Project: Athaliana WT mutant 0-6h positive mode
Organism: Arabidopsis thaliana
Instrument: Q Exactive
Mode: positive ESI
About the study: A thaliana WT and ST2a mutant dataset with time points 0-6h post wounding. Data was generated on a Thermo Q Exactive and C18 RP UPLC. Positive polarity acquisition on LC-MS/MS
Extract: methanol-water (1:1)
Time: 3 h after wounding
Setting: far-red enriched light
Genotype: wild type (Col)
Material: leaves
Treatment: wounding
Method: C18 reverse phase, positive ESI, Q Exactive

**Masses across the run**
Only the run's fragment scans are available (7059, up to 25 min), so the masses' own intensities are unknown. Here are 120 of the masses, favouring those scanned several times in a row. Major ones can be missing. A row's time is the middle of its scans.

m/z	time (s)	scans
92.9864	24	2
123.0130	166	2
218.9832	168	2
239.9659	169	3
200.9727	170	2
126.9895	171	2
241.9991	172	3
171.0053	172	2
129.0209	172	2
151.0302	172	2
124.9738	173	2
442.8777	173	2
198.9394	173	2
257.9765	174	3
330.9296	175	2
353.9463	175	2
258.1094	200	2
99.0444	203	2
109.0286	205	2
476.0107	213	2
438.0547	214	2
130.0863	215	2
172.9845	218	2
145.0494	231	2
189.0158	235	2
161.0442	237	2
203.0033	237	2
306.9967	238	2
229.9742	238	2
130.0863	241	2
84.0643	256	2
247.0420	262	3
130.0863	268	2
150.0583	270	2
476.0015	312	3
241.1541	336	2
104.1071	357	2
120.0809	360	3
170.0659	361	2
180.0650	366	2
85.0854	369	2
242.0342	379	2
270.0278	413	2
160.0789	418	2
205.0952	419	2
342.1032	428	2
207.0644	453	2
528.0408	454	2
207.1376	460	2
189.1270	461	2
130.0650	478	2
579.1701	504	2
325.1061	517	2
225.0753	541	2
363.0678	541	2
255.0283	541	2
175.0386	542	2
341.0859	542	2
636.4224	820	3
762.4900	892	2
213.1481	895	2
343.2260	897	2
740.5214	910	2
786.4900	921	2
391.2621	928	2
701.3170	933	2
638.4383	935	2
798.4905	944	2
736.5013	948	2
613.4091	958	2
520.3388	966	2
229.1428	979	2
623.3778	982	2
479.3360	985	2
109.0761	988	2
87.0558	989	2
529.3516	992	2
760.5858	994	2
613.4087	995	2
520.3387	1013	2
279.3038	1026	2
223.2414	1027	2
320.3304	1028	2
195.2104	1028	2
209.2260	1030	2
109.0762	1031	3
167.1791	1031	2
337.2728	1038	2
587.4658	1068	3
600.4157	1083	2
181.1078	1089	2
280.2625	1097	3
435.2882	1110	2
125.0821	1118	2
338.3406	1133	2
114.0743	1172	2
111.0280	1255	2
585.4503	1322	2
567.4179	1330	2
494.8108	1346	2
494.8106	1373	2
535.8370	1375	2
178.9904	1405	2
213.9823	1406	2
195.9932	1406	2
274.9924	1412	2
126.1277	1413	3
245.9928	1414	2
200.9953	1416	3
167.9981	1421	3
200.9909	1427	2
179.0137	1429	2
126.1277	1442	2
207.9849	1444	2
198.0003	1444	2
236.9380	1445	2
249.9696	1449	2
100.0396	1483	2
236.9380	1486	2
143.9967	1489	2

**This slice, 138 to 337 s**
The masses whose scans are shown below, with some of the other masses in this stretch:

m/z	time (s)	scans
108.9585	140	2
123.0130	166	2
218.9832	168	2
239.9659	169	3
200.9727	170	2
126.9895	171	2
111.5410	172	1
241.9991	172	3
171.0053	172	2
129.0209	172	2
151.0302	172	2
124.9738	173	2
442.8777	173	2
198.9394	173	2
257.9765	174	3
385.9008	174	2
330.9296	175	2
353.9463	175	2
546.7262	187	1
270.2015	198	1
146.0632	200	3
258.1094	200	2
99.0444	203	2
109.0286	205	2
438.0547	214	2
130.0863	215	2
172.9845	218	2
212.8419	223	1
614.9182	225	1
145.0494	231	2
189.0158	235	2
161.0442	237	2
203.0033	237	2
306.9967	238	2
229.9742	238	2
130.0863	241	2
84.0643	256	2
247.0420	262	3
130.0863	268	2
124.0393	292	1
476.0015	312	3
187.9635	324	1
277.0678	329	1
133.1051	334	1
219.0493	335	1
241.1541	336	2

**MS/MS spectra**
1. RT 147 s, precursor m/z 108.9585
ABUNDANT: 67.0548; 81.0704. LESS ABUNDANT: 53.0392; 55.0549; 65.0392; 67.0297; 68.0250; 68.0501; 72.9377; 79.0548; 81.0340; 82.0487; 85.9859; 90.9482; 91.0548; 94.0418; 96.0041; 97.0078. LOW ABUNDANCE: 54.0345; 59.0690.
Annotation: Losses from the precursor: 2 H2O to 72.9377. Formula: undetermined. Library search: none.

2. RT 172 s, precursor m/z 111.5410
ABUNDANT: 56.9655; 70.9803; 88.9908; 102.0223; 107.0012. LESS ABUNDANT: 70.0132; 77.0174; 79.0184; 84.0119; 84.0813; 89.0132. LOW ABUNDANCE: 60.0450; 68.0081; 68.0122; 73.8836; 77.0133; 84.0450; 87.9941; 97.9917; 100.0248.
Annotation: Formula: undetermined. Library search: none.

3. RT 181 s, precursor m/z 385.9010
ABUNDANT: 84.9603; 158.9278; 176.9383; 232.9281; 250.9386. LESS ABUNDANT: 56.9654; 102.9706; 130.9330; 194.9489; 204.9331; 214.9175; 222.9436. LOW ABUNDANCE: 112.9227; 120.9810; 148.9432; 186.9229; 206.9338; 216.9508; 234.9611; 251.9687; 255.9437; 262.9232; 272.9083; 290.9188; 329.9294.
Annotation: Reads as inorganic or metal-containing ion.

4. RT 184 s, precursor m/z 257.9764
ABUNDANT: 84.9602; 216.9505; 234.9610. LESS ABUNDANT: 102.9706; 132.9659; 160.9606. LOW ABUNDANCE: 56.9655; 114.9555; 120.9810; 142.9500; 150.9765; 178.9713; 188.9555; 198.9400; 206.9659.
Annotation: Reads as inorganic or metal-containing ion.

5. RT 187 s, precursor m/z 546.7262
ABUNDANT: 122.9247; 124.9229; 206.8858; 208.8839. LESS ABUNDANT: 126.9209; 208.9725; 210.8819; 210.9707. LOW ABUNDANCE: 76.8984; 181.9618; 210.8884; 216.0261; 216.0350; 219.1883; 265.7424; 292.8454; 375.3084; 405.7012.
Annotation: Reads as inorganic or metal-containing ion.

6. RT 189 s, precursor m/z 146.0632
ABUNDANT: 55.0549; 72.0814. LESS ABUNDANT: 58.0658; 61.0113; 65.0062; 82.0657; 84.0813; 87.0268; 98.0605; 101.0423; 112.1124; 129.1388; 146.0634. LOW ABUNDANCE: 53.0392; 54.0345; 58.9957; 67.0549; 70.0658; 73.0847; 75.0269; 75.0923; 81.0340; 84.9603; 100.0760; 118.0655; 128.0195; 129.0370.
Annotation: Composition C6H12NOS+; not identified further.
Peak formulas, by exact mass:
55.0549 = C4H7+
58.0658 = C3H8N+
61.0113 = C2H5S+
65.0062 = CH5OS+
72.0814 = C4H10N+
75.0269 = C3H7S+
82.0657 = C5H8N+
84.0813 = C5H10N+
87.0268 = C4H7S+
98.0605 = C5H8NO+
101.0423 = C5H9S+
146.0634 = C6H12NOS+ (precursor)

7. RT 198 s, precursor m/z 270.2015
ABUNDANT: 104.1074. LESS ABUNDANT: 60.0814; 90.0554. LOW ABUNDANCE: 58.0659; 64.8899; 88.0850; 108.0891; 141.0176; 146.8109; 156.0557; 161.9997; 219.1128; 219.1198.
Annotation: Fragments with one fitting formula: 104.1074 C5H14NO+, 60.0814 C3H10N+. Commonly read as 104.1074 (choline), though other structures fit. Formula: undetermined. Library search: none.

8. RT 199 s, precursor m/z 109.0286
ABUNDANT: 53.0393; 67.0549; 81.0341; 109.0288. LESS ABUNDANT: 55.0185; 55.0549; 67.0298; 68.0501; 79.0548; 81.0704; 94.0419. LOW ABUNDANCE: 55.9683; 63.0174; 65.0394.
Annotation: Composition C6H5O2+; not identified further.
Structure candidates, most likely first:
5-Hydroxymethyl-2-furancarboxaldehyde, O=Cc1ccc(CO)o1 as [M+H-H2O]+ 21%
1,4-benzoquinone, O=C1C=CC(=O)C=C1 as [M+H]+ 4%
something else 75%
Peak formulas, by exact mass:
53.0393 = C4H5+
55.0185 = C3H3O+
81.0341 = C5H5O+
109.0288 = C6H5O2+ (precursor)

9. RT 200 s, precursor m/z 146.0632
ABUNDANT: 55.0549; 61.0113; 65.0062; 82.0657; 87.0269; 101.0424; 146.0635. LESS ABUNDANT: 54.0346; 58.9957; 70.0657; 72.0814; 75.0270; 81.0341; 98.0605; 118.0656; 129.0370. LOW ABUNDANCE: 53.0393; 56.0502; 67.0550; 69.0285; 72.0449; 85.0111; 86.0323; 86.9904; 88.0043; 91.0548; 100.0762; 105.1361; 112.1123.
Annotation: Composition C6H12NOS+; not identified further.
Peak formulas, by exact mass:
53.0393 = C4H5+
54.0346 = C3H4N+
55.0549 = C4H7+
58.9957 = C2H3S+
61.0113 = C2H5S+
65.0062 = CH5OS+
67.0550 = C5H7+
70.0657 = C4H8N+
72.0814 = C4H10N+
75.0270 = C3H7S+
81.0341 = C5H5O+
82.0657 = C5H8N+
87.0269 = C4H7S+
98.0605 = C5H8NO+
101.0424 = C5H9S+
129.0370 = C6H9OS+
146.0635 = C6H12NOS+ (precursor)

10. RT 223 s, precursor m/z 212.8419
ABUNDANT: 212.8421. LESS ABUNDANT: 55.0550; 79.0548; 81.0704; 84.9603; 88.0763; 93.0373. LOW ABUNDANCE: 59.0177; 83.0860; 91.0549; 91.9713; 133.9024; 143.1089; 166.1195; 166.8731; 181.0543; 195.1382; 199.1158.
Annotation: Formula: undetermined. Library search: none.

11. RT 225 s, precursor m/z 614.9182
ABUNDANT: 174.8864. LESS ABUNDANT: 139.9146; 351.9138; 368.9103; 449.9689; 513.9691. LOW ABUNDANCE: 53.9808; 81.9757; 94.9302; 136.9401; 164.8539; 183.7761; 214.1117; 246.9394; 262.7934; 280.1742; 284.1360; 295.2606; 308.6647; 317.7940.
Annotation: Reads as inorganic or metal-containing ion.

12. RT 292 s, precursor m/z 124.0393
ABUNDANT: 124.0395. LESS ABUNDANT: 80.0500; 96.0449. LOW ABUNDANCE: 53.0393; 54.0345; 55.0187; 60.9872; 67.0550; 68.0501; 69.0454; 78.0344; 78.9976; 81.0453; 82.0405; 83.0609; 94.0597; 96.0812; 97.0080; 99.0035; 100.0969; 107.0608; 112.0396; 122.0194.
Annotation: Tentatively nicotinic acid, O=C(O)c1cccnc1 (C6H5NO2, [M+H]+). Likely class: Pyridines and derivatives.
Structure candidates for C6H5NO2 [M+H]+, most likely first:
nicotinic acid, O=C(O)c1cccnc1 63%
Isonicotinic acid, O=C(O)c1ccncc1 7%
1,4-dihydrofuro[3,4-b]pyrrol-6-one, O=C1OCc2cc[nH]c21 3%
something else 27%
Peak formulas, by exact mass:
53.0393 = C4H5+
54.0345 = C3H4N+
68.0501 = C4H6N+
78.0344 = C5H4N+
80.0500 = C5H6N+
96.0449 = C5H6NO+
124.0395 = C6H6NO2+ (precursor)

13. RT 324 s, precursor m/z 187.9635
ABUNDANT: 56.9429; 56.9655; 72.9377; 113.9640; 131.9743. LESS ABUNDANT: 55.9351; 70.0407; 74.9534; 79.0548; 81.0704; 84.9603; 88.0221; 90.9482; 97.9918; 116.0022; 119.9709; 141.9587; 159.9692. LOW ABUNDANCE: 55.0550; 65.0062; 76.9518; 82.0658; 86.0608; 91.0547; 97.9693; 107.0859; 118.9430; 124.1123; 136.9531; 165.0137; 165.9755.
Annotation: Reads as inorganic or metal-containing ion.

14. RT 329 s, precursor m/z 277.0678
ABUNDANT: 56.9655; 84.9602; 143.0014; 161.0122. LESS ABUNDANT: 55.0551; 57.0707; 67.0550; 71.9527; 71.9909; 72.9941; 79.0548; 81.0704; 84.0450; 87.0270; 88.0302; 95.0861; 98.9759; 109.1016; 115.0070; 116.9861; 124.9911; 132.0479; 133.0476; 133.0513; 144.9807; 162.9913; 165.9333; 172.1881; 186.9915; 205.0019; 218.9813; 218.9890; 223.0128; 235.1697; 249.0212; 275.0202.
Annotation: Fragments with one fitting formula: 133.0513 C6H5N4+, 109.1016 C8H13+, 95.0861 C7H11+, 84.0450 C4H6NO+, 81.0704 C6H9+, 79.0548 C6H7+, 67.0550 C5H7+, 57.0707 C4H9+, 55.0551 C4H7+. Formula: undetermined. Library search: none.

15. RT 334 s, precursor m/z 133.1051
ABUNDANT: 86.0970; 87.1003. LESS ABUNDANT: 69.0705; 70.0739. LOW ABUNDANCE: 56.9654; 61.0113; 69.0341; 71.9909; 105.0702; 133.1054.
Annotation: Composition C6H14NO2+; not identified further. The selected precursor is its M+1 isotope peak.

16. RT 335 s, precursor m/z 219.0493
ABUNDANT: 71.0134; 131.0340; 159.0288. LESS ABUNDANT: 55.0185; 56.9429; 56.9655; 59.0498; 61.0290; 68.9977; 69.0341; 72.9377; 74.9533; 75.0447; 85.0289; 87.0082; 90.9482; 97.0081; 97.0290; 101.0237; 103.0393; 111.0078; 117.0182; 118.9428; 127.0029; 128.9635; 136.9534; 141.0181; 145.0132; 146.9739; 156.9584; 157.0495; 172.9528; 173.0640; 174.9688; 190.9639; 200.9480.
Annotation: Likely formula C8H10O7 ([M+H]+, ion C8H11O7+).
Peak formulas, by exact mass:
55.0185 = C3H3O+
59.0498 = C3H7O+
61.0290 = C2H5O2+
68.9977 = C3HO2+
69.0341 = C4H5O+
71.0134 = C3H3O2+
75.0447 = C3H7O2+
85.0289 = C4H5O2+
87.0082 = C3H3O3+
97.0290 = C5H5O2+
101.0237 = C4H5O3+
103.0393 = C4H7O3+
111.0078 = C5H3O3+
117.0182 = C4H5O4+
127.0029 = C5H3O4+
131.0340 = C5H7O4+
141.0181 = C6H5O4+
145.0132 = C5H5O5+
157.0495 = C7H9O4+
159.0288 = C6H7O5+

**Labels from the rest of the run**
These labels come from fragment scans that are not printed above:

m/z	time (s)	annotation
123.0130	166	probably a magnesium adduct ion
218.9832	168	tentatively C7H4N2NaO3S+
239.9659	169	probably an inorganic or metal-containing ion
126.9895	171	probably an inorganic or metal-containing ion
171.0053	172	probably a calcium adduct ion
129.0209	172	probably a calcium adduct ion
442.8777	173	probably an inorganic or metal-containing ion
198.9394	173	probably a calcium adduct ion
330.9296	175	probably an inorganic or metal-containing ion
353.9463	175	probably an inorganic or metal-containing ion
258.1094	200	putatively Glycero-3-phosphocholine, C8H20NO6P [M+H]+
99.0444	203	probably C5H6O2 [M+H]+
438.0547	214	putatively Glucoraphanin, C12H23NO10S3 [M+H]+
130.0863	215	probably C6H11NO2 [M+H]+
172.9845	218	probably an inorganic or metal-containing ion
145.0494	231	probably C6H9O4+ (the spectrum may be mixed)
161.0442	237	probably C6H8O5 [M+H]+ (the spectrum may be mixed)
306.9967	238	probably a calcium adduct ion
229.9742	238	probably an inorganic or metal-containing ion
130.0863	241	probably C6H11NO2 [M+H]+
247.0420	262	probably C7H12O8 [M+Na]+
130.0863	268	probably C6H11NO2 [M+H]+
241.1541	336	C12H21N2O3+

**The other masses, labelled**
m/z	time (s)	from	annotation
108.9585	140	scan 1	unassigned
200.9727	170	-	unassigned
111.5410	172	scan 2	unassigned
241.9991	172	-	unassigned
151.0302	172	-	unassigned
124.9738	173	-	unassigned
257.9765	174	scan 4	probably an inorganic or metal-containing ion
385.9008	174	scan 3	probably an inorganic or metal-containing ion
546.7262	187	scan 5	probably an inorganic or metal-containing ion
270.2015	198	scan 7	unassigned
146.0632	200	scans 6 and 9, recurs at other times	C6H12NOS+ (perhaps background, or a peak's tail)
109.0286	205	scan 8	C6H5O2+
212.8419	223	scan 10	unassigned
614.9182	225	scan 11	probably an inorganic or metal-containing ion
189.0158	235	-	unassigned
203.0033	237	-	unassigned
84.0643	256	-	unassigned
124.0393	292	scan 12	tentatively nicotinic acid, C6H5NO2 [M+H]+
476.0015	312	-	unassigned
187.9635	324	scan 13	probably an inorganic or metal-containing ion
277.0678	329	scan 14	unassigned
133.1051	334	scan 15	perhaps an isotope peak of C6H14NO2+
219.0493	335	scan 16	probably C8H10O7 [M+H]+